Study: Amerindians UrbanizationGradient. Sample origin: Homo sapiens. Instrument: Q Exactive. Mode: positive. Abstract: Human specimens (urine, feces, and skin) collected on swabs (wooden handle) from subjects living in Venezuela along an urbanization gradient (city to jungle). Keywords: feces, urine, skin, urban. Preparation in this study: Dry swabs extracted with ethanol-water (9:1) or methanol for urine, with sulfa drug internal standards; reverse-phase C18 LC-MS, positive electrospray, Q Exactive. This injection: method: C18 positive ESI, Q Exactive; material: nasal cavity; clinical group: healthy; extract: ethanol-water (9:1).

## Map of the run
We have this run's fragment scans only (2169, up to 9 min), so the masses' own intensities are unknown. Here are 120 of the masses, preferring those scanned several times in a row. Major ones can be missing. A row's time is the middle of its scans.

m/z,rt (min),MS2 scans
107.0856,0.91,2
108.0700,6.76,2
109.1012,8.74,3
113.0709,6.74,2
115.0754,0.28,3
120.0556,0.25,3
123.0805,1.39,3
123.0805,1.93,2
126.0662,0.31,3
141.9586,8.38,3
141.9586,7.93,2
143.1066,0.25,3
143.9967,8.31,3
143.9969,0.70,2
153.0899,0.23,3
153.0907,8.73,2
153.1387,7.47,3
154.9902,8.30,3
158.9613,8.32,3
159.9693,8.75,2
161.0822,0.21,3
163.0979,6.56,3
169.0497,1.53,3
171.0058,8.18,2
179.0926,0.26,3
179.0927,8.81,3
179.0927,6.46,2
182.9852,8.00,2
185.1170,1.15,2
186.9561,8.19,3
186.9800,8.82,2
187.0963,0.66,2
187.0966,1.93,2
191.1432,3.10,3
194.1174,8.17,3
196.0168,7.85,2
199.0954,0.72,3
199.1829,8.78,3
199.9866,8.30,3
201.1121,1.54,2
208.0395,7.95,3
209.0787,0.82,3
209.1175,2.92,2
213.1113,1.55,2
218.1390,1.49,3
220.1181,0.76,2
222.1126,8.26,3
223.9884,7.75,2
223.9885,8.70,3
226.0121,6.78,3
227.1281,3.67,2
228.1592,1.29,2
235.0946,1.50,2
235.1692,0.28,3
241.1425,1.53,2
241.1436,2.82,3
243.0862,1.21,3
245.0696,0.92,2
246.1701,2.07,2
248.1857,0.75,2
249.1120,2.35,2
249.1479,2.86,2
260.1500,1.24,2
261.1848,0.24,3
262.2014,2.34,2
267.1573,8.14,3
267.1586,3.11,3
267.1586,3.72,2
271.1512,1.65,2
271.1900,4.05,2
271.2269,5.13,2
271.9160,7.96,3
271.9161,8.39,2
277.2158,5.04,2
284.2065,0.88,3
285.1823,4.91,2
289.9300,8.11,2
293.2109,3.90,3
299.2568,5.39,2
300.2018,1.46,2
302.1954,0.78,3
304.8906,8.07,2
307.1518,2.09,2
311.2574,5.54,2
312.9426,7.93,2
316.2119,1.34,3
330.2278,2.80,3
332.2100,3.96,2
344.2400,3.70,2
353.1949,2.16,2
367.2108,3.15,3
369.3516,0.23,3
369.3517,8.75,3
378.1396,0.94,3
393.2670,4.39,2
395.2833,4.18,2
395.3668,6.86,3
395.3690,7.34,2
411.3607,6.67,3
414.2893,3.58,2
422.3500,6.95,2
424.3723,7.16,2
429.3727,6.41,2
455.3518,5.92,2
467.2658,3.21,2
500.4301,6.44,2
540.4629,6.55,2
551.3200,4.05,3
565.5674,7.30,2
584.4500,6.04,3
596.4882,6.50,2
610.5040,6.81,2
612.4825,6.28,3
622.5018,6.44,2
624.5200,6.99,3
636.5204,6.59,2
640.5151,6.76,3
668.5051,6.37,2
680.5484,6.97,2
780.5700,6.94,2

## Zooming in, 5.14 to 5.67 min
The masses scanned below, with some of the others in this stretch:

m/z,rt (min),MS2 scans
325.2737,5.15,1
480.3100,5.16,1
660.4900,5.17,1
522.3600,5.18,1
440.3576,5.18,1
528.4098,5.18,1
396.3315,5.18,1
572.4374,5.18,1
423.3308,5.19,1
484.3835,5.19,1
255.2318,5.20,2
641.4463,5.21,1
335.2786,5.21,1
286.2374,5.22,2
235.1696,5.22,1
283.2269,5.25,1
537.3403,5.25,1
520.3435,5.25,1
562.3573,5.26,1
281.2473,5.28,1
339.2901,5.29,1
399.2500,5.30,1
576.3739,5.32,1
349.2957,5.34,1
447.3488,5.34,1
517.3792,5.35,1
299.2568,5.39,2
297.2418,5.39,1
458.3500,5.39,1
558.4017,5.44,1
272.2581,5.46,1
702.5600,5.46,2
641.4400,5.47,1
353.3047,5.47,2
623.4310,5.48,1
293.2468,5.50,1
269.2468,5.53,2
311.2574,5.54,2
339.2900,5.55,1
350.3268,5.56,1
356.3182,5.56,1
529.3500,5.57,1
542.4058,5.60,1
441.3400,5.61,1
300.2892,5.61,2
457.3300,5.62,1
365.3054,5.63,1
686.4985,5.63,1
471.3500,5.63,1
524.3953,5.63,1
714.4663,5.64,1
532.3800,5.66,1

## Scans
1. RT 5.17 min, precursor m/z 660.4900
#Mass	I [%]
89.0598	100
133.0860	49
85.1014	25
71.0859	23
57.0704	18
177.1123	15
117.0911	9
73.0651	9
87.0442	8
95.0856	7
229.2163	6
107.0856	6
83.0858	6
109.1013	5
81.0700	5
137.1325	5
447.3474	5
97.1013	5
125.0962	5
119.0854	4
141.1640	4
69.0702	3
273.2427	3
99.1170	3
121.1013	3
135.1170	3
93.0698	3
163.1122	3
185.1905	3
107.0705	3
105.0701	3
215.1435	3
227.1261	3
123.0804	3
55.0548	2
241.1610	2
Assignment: Tentatively CCCCCCCCCCOCCOCCOCCOCCOCCOCCOCCOCCOCCOCCOCCO or a related isomer (C32H66O12, [M+NH4]+). Class: Organooxygen compounds.
Peak assignments: 57.0704: C4H9+ | 71.0859: C5H11+ | 73.0651: C4H9O+ | 81.0700: C6H9+ | 83.0858: C6H11+ | 85.1014: C6H13+ | 87.0442: C4H7O2+ | 89.0598: C4H9O2+ | 95.0856: C7H11+ | 97.1013: C7H13+ | 107.0856: C8H11+ | 109.1013: C8H13+ | 117.0911: C6H13O2+ | 137.1325: C10H17+ | 177.1123: C8H17O4+ | 229.2163: C14H29O2+

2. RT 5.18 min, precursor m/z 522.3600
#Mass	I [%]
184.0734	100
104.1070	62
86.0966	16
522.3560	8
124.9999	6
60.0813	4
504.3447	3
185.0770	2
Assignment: Tentative composition C26H53NO7P+. This scan alone may not settle the call.
Peak assignments: 60.0813: C3H10N+ | 86.0966: C5H12N+ | 104.1070: C5H14NO+ | 124.9999: C2H6O4P+ | 184.0734: C5H15NO4P+ | 522.3560: C26H53NO7P+ (precursor)

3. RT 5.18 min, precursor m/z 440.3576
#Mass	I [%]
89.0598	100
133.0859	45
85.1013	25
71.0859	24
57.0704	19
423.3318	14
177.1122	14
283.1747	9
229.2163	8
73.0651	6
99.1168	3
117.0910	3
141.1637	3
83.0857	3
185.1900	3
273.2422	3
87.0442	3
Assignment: Tentatively CCCCCCCCCCOCCOCCOCCOCCOCCOCCO or a related isomer (C22H46O7, [M+NH4]+).
Peak assignments: 57.0704: C4H9+ | 71.0859: C5H11+ | 73.0651: C4H9O+ | 85.1013: C6H13+ | 89.0598: C4H9O2+ | 177.1122: C8H17O4+ | 229.2163: C14H29O2+ | 283.1747: C12H27O7+ | 423.3318: C22H47O7+ (loss of NH3)

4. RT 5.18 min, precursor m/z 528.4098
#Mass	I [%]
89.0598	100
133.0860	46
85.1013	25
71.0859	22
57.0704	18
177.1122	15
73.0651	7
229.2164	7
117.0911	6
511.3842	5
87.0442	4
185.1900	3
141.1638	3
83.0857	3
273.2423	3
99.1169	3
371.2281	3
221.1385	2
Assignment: [M+NH4]+ of C26H54O9; probably CCCCCCCCCCOCCOCCOCCOCCOCCOCCOCCOCCO or a near isomer. Class: Organooxygen compounds.
Peak assignments: 57.0704: C4H9+ | 71.0859: C5H11+ | 73.0651: C4H9O+ | 85.1013: C6H13+ | 87.0442: C4H7O2+ | 89.0598: C4H9O2+ | 117.0911: C6H13O2+ | 177.1122: C8H17O4+ | 229.2164: C14H29O2+ | 511.3842: C26H55O9+ (loss of NH3)

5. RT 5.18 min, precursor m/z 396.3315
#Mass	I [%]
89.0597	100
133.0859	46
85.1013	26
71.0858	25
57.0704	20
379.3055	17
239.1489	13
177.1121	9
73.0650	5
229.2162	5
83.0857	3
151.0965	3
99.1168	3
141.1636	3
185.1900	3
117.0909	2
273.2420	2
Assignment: Tentatively 2-[2-[2-[2-(2-decoxyethoxy)ethoxy]ethoxy]ethoxy]ethanol, CCCCCCCCCCOCCOCCOCCOCCOCCO or a related isomer (C20H42O6, [M+NH4]+).
Peak assignments: 57.0704: C4H9+ | 71.0858: C5H11+ | 73.0650: C4H9O+ | 85.1013: C6H13+ | 89.0597: C4H9O2+ | 177.1121: C8H17O4+ | 239.1489: C10H23O6+ | 379.3055: C20H43O6+ (loss of NH3)

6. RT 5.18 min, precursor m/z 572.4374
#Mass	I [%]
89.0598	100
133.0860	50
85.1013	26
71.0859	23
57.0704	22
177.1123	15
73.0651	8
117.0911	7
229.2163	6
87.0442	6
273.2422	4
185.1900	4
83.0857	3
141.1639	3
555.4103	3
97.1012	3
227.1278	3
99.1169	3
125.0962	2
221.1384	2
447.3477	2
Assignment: Tentatively CCCCCCCCCCOCCOCCOCCOCCOCCOCCOCCOCCOCCO or a related isomer (C28H58O10, [M+NH4]+). Class: Organooxygen compounds.
Peak assignments: 57.0704: C4H9+ | 71.0859: C5H11+ | 73.0651: C4H9O+ | 85.1013: C6H13+ | 87.0442: C4H7O2+ | 89.0598: C4H9O2+ | 117.0911: C6H13O2+ | 177.1123: C8H17O4+ | 229.2163: C14H29O2+

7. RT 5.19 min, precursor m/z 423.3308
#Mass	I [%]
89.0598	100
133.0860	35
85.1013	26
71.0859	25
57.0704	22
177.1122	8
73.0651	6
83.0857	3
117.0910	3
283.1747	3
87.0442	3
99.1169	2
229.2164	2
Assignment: Comes out with scan 3, and the two masses fit one molecule, C22H46O7, as [M+NH4]+ there and [M+H]+ here. Tentatively CCCCCCCCCCOCCOCCOCCOCCOCCOCCO or a related isomer (C22H46O7, [M+H]+).
Peak assignments: 57.0704: C4H9+ | 71.0859: C5H11+ | 73.0651: C4H9O+ | 85.1013: C6H13+ | 89.0598: C4H9O2+ | 177.1122: C8H17O4+

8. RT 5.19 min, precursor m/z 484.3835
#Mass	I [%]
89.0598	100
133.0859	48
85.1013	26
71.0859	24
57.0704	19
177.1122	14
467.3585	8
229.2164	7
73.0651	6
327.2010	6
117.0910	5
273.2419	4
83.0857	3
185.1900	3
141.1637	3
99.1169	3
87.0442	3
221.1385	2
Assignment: Tentatively CCCCCCCCCCOCCOCCOCCOCCOCCOCCOCCO or a related isomer (C24H50O8, [M+NH4]+). Class: Organooxygen compounds.
Peak assignments: 57.0704: C4H9+ | 71.0859: C5H11+ | 73.0651: C4H9O+ | 85.1013: C6H13+ | 89.0598: C4H9O2+ | 117.0910: C6H13O2+ | 177.1122: C8H17O4+ | 229.2164: C14H29O2+ | 327.2010: C14H31O8+ | 467.3585: C24H51O8+ (loss of NH3)

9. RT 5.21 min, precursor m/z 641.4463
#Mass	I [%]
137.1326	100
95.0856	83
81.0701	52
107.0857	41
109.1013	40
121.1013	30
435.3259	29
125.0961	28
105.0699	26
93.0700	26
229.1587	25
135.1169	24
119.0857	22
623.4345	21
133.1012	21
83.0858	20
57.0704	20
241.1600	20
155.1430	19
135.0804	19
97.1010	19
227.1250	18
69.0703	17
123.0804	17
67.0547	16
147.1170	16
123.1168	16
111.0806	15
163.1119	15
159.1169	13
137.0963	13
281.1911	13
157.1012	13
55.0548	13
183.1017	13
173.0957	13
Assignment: Tentative composition C39H61O7+. Another ion of the same compound would help confirm this.
Peak assignments: 55.0548: C4H7+ | 57.0704: C4H9+ | 67.0547: C5H7+ | 69.0703: C5H9+ | 81.0701: C6H9+ | 83.0858: C6H11+ | 93.0700: C7H9+ | 95.0856: C7H11+ | 97.1010: C7H13+ | 105.0699: C8H9+ | 107.0857: C8H11+ | 109.1013: C8H13+ | 111.0806: C7H11O+ | 119.0857: C9H11+ | 123.1168: C9H15+ | 135.0804: C9H11O+ | 135.1169: C10H15+ | 137.0963: C9H13O+ | 137.1326: C10H17+ | 147.1170: C11H15+ | 155.1430: C10H19O+ | 157.1012: C12H13+ | 159.1169: C12H15+ | 163.1119: C11H15O+ | 173.0957: C12H13O+ | 183.1017: C10H15O3+ | 229.1587: C16H21O+ | 241.1600: C17H21O+ | 281.1911: C20H25O+ | 435.3259: C30H43O2+ | 623.4345: C39H59O6+ (loss of H2O)

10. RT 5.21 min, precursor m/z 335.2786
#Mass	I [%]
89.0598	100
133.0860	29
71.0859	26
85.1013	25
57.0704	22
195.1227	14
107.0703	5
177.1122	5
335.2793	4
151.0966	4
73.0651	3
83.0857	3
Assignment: Tentatively 2-[2-[2-(2-decoxyethoxy)ethoxy]ethoxy]ethanol, CCCCCCCCCCOCCOCCOCCOCCO or a related isomer (C18H38O5, [M+H]+).
Peak assignments: 57.0704: C4H9+ | 71.0859: C5H11+ | 85.1013: C6H13+ | 107.0703: C4H11O3+ | 195.1227: C8H19O5+ | 335.2793: C18H39O5+ (precursor)

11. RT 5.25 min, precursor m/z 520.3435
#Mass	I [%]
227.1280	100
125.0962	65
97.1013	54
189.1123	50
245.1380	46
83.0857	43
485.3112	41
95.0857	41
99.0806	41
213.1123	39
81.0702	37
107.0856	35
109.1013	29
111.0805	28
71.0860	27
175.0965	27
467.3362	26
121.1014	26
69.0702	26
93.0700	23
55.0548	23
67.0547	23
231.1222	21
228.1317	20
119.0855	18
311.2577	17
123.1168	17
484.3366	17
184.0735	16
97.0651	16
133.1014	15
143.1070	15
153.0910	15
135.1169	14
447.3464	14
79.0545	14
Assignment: Tentative composition C26H51NO7P+. This scan alone may not settle the call.
Peak assignments: 55.0548: C4H7+ | 67.0547: C5H7+ | 69.0702: C5H9+ | 71.0860: C5H11+ | 79.0545: C6H7+ | 81.0702: C6H9+ | 83.0857: C6H11+ | 93.0700: C7H9+ | 95.0857: C7H11+ | 97.0651: C6H9O+ | 97.1013: C7H13+ | 99.0806: C6H11O+ | 107.0856: C8H11+ | 109.1013: C8H13+ | 111.0805: C7H11O+ | 119.0855: C9H11+ | 123.1168: C9H15+ | 135.1169: C10H15+ | 143.1070: C8H15O2+ | 153.0910: C9H13O2+ | 175.0965: C8H15O4+ | 184.0735: C5H15NO4P+ | 189.1123: C9H17O4+ | 213.1123: C11H17O4+ | 227.1280: C12H19O4+ | 311.2577: C19H35O3+

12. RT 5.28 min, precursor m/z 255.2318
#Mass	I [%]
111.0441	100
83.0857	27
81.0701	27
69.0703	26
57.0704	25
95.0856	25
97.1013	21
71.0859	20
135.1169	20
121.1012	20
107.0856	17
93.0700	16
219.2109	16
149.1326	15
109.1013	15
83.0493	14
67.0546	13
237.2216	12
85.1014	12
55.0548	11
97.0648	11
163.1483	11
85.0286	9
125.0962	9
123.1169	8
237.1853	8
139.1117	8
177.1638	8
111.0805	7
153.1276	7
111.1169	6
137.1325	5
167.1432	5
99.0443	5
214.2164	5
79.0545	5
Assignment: Composition C16H31O2+; not identified further.
Peak assignments: 55.0548: C4H7+ | 57.0704: C4H9+ | 67.0546: C5H7+ | 69.0703: C5H9+ | 71.0859: C5H11+ | 79.0545: C6H7+ | 81.0701: C6H9+ | 83.0493: C5H7O+ | 83.0857: C6H11+ | 85.0286: C4H5O2+ | 85.1014: C6H13+ | 93.0700: C7H9+ | 95.0856: C7H11+ | 97.0648: C6H9O+ | 97.1013: C7H13+ | 99.0443: C5H7O2+ | 107.0856: C8H11+ | 109.1013: C8H13+ | 111.0805: C7H11O+ | 111.1169: C8H15+ | 123.1169: C9H15+ | 135.1169: C10H15+ | 137.1325: C10H17+ | 139.1117: C9H15O+ | 153.1276: C10H17O+ | 167.1432: C11H19O+ (loss of C5H12O) | 177.1638: C13H21+ | 219.2109: C16H27+ (loss of 2 H2O) | 237.2216: C16H29O+ (loss of H2O)

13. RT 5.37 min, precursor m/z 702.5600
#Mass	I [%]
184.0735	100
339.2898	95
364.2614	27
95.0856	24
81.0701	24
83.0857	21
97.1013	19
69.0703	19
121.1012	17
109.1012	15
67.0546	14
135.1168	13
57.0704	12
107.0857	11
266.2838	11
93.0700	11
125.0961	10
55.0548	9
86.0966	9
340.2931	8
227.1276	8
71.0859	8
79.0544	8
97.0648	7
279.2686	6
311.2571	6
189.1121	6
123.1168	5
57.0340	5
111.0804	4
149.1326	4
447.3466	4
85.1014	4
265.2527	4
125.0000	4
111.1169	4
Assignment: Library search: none. No formula scored well. Low-mass fragments fit 135.1168 C10H15+, 123.1168 C9H15+, 109.1012 C8H13+, 107.0857 C8H11+, 97.1013 C7H13+, 95.0856 C7H11+, 93.0700 C7H9+, 86.0966 C5H12N+, 83.0857 C6H11+, 81.0701 C6H9+, 79.0544 C6H7+, 71.0859 C5H11+, 69.0703 C5H9+, 67.0546 C5H7+, 57.0704 C4H9+, 57.0340 C3H5O+, 55.0548 C4H7+.

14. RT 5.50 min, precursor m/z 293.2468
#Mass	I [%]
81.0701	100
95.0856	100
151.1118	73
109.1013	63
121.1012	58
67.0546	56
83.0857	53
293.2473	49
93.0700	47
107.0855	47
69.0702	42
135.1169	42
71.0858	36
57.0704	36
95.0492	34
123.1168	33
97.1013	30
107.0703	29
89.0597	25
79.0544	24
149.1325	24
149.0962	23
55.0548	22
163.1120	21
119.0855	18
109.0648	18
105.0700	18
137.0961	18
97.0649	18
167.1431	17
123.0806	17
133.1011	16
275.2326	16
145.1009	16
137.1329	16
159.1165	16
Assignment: Tentatively the lipid FA 18:3 methyl ester (C19H32O2, [M+H]+).
Peak assignments: 55.0548: C4H7+ | 57.0704: C4H9+ | 67.0546: C5H7+ | 69.0702: C5H9+ | 71.0858: C5H11+ | 79.0544: C6H7+ | 81.0701: C6H9+ | 83.0857: C6H11+ | 93.0700: C7H9+ | 95.0492: C6H7O+ | 95.0856: C7H11+ | 97.0649: C6H9O+ | 97.1013: C7H13+ | 105.0700: C8H9+ | 107.0855: C8H11+ | 109.0648: C7H9O+ | 109.1013: C8H13+ | 119.0855: C9H11+ | 123.1168: C9H15+ | 135.1169: C10H15+ | 137.0961: C9H13O+ | 137.1329: C10H17+ | 145.1009: C11H13+ | 149.0962: C10H13O+ | 149.1325: C11H17+ | 151.1118: C10H15O+ | 159.1165: C12H15+ | 163.1120: C11H15O+ | 167.1431: C11H19O+ | 293.2473: C19H33O2+ (precursor)

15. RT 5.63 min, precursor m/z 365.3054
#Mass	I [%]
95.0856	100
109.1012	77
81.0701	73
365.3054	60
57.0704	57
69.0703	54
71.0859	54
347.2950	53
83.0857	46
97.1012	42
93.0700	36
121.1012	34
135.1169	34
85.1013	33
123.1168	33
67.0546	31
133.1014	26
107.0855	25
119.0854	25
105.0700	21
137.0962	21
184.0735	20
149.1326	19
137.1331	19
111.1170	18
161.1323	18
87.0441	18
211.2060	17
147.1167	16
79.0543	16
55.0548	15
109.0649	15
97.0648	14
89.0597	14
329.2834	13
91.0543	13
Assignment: Tentatively the lipid MG 20:2 (C23H42O4, [M+H-H2O]+).
Peak assignments: 55.0548: C4H7+ | 57.0704: C4H9+ | 67.0546: C5H7+ | 69.0703: C5H9+ | 71.0859: C5H11+ | 79.0543: C6H7+ | 81.0701: C6H9+ | 83.0857: C6H11+ | 85.1013: C6H13+ | 87.0441: C4H7O2+ | 91.0543: C7H7+ | 93.0700: C7H9+ | 95.0856: C7H11+ | 97.0648: C6H9O+ | 97.1012: C7H13+ | 105.0700: C8H9+ | 107.0855: C8H11+ | 109.0649: C7H9O+ | 109.1012: C8H13+ | 111.1170: C8H15+ | 119.0854: C9H11+ | 123.1168: C9H15+ | 135.1169: C10H15+ | 137.0962: C9H13O+ | 137.1331: C10H17+ | 147.1167: C11H15+ | 149.1326: C11H17+ | 161.1323: C12H17+ | 211.2060: C14H27O+ | 329.2834: C23H37O+ (loss of 2 H2O) | 347.2950: C23H39O2+ (loss of H2O) | 365.3054: C23H41O3+ (precursor)

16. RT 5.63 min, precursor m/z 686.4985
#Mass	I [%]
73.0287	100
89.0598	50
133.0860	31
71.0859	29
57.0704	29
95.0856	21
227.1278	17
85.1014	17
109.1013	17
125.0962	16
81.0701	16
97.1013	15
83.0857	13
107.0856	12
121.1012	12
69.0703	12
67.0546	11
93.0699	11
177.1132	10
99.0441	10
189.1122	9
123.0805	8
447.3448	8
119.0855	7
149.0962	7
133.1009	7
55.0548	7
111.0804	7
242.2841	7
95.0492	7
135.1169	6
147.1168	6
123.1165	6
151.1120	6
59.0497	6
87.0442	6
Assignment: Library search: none. No formula scored well. Low-mass fragments fit 147.1168 C11H15+, 135.1169 C10H15+, 123.1165 C9H15+, 119.0855 C9H11+, 109.1013 C8H13+, 107.0856 C8H11+, 97.1013 C7H13+, 95.0856 C7H11+, 93.0699 C7H9+, 89.0598 C4H9O2+, 87.0442 C4H7O2+, 85.1014 C6H13+, 83.0857 C6H11+, 81.0701 C6H9+, 73.0287 C3H5O2+, 71.0859 C5H11+, 69.0703 C5H9+, 67.0546 C5H7+, 59.0497 C3H7O+, 57.0704 C4H9+, 55.0548 C4H7+. Possible markers: 89.0598 (polyethylene glycol unit).

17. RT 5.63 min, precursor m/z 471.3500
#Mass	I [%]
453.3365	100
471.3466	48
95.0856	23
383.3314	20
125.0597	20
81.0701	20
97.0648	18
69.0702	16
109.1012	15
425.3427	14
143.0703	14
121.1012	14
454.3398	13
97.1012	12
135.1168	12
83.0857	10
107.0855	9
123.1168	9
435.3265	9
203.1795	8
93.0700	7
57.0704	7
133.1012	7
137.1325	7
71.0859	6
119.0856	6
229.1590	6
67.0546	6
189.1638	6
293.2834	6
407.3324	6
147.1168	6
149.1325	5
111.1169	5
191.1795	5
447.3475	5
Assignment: Ion C30H47O4+, likely [M+H]+ of C30H46O4; structure open.
Peak assignments: 57.0704: C4H9+ | 67.0546: C5H7+ | 69.0702: C5H9+ | 71.0859: C5H11+ | 81.0701: C6H9+ | 83.0857: C6H11+ | 93.0700: C7H9+ | 95.0856: C7H11+ | 97.0648: C6H9O+ | 97.1012: C7H13+ | 107.0855: C8H11+ | 109.1012: C8H13+ | 111.1169: C8H15+ | 119.0856: C9H11+ | 123.1168: C9H15+ | 125.0597: C7H9O2+ | 135.1168: C10H15+ | 137.1325: C10H17+ | 143.0703: C7H11O3+ | 147.1168: C11H15+ | 149.1325: C11H17+ | 189.1638: C14H21+ | 191.1795: C14H23+ | 203.1795: C15H23+ | 229.1590: C16H21O+ | 293.2834: C20H37O+ | 383.3314: C27H43O+ (loss of C3H4O3) | 407.3324: C29H43O+ (loss of CH2O2 + H2O) | 425.3427: C29H45O2+ (loss of CH2O2) | 435.3265: C30H43O2+ (loss of 2 H2O) | 453.3365: C30H45O3+ (loss of H2O) | 471.3466: C30H47O4+ (precursor)

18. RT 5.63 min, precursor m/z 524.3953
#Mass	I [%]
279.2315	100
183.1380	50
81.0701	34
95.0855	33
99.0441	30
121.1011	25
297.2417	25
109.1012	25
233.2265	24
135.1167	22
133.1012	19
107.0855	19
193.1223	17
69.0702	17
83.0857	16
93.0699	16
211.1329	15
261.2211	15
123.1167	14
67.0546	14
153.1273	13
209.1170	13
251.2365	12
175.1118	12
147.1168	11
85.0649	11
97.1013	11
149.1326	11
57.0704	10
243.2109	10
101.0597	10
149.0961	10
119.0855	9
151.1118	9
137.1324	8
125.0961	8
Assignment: Tentative composition C30H54NO6+. Another ion of the same compound would help confirm this.
Peak assignments: 57.0704: C4H9+ | 67.0546: C5H7+ | 69.0702: C5H9+ | 81.0701: C6H9+ | 83.0857: C6H11+ | 85.0649: C5H9O+ | 93.0699: C7H9+ | 95.0855: C7H11+ | 97.1013: C7H13+ | 99.0441: C5H7O2+ | 101.0597: C5H9O2+ | 107.0855: C8H11+ | 109.1012: C8H13+ | 119.0855: C9H11+ | 123.1167: C9H15+ | 135.1167: C10H15+ | 137.1324: C10H17+ | 147.1168: C11H15+ | 149.0961: C10H13O+ | 149.1326: C11H17+ | 151.1118: C10H15O+ | 153.1273: C10H17O+ | 175.1118: C12H15O+ | 183.1380: C11H19O2+ | 193.1223: C12H17O2+ | 209.1170: C12H17O3+ | 211.1329: C12H19O3+ | 233.2265: C17H29+ | 243.2109: C18H27+ | 251.2365: C17H31O+ | 261.2211: C18H29O+ | 279.2315: C18H31O2+ | 297.2417: C18H33O3+

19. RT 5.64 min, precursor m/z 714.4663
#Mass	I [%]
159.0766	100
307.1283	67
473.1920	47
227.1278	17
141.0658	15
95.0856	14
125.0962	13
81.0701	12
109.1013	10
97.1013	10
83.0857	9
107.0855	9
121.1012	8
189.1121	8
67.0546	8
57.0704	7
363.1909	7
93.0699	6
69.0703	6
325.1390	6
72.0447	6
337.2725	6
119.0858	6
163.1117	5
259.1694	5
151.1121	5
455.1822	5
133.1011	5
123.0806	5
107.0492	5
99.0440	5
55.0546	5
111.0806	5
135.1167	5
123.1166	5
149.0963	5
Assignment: Likely Antioxidant 697, CC(C)(C)c1cc(CCC(=O)OCCNC(=O)C(=O)NCCOC(=O)CCc2cc(C(C)(C)C)c(O)c(C(C)(C)C)c2)cc(C(C)(C)C)c1O (C40H60N2O8, [M+NH4]+). This scan alone may not settle the call.
Peak assignments: 55.0546: C4H7+ | 57.0704: C4H9+ (piece *C(C)(C)C) | 67.0546: C5H7+ | 69.0703: C5H9+ | 72.0447: C3H6NO+ | 81.0701: C6H9+ | 83.0857: C6H11+ | 93.0699: C7H9+ | 95.0856: C7H11+ | 97.1013: C7H13+ | 99.0440: C5H7O2+ | 107.0492: C7H7O+ hydroxybenzyl | 107.0855: C8H11+ | 109.1013: C8H13+ | 111.0806: C7H11O+ | 119.0858: C9H11+ | 123.1166: C9H15+ | 135.1167: C10H15+ | 141.0658: C6H9N2O2+ | 149.0963: C10H13O+ | 151.1121: C10H15O+ | 159.0766: C6H11N2O3+ | 163.1117: C11H15O+ | 189.1121: C9H17O4+ | 227.1278: C12H19O4+ | 259.1694: C17H23O2+ | 307.1283: C15H19N2O5+ | 325.1390: C15H21N2O6+ | 363.1909: C19H27N2O5+ | 473.1920: C24H29N2O8+
Ranked candidates for C40H60N2O8 [M+NH4]+: Antioxidant 697, CC(C)(C)c1cc(CCC(=O)OCCNC(=O)C(=O)NCCOC(=O)CCc2cc(C(C)(C)C)c(O)c(C(C)(C)C)c2)cc(C(C)(C)C)c1O (0.78) | none of these (0.22)

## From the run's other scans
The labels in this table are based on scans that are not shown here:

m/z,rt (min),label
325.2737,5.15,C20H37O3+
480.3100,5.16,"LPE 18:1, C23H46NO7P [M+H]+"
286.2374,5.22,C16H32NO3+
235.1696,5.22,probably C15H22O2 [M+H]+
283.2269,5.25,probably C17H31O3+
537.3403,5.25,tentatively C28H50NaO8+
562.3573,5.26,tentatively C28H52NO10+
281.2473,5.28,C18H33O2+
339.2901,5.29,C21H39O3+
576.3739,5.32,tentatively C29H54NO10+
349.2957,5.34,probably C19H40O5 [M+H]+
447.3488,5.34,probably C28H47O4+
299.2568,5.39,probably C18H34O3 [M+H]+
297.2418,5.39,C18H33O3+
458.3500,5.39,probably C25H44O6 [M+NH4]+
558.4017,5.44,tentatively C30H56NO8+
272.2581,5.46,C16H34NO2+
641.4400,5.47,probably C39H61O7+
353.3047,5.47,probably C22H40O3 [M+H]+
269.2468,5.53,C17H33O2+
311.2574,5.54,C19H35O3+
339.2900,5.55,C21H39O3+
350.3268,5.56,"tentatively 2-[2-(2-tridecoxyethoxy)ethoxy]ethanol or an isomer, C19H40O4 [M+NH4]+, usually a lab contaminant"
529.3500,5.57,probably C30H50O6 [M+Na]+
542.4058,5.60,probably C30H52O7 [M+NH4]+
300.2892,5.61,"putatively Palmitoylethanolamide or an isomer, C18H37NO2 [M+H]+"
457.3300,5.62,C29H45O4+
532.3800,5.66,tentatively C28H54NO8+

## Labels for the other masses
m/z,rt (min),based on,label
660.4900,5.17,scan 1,"tentatively CCCCCCCCCCOCCOCCOCCOCCOCCOCCOCCOCCOCCOCCOCCO or an isomer, C32H66O12 [M+NH4]+, usually a lab contaminant"
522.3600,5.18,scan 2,tentatively C26H53NO7P+
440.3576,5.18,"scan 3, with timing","probably [M+NH4]+ of the molecule that gives 423.3308 (tentatively CCCCCCCCCCOCCOCCOCCOCCOCCOCCO or an isomer), usually a lab contaminant"
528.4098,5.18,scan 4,"likely CCCCCCCCCCOCCOCCOCCOCCOCCOCCOCCOCCO or an isomer, C26H54O9 [M+NH4]+, usually a lab contaminant"
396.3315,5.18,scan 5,"tentatively 2-[2-[2-[2-(2-decoxyethoxy)ethoxy]ethoxy]ethoxy]ethanol or an isomer, C20H42O6 [M+NH4]+, usually a lab contaminant"
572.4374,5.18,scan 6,"tentatively CCCCCCCCCCOCCOCCOCCOCCOCCOCCOCCOCCOCCO or an isomer, C28H58O10 [M+NH4]+, usually a lab contaminant"
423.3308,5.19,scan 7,"tentatively CCCCCCCCCCOCCOCCOCCOCCOCCOCCO or an isomer, C22H46O7 [M+H]+, usually a lab contaminant"
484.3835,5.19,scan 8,"tentatively CCCCCCCCCCOCCOCCOCCOCCOCCOCCOCCO or an isomer, C24H50O8 [M+NH4]+, usually a lab contaminant"
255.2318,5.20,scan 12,C16H31O2+
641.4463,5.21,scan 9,tentatively C39H61O7+
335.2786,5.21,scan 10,"tentatively 2-[2-[2-(2-decoxyethoxy)ethoxy]ethoxy]ethanol or an isomer, C18H38O5 [M+H]+, usually a lab contaminant"
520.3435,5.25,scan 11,tentatively C26H51NO7P+
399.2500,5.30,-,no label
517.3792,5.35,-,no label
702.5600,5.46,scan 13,no label
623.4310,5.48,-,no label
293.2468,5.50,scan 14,"tentatively FA 18:3 methyl ester, C19H32O2 [M+H]+"
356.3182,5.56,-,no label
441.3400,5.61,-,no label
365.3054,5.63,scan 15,"tentatively MG 20:2, C23H42O4 [M+H-H2O]+"
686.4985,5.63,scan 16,no label
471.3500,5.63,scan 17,probably C30H46O4 [M+H]+
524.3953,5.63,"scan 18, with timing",probably [M+NH4]+ of the molecule that gives 529.3500 (C30H50O6)
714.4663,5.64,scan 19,"likely Antioxidant 697, C40H60N2O8 [M+NH4]+, usually a lab contaminant"

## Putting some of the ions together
- At 5.19 min, 2 masses probably come from one molecule, tentatively CCCCCCCCCCOCCOCCOCCOCCOCCOCCO or an isomer (C22H46O7), usually a lab contaminant: 423.3308 [M+H]+ and 440.3576 [M+NH4]+.
- At 5.57 min, 2 masses probably come from one molecule, C30H50O6: 529.3500 [M+Na]+ and 524.3953 [M+NH4]+.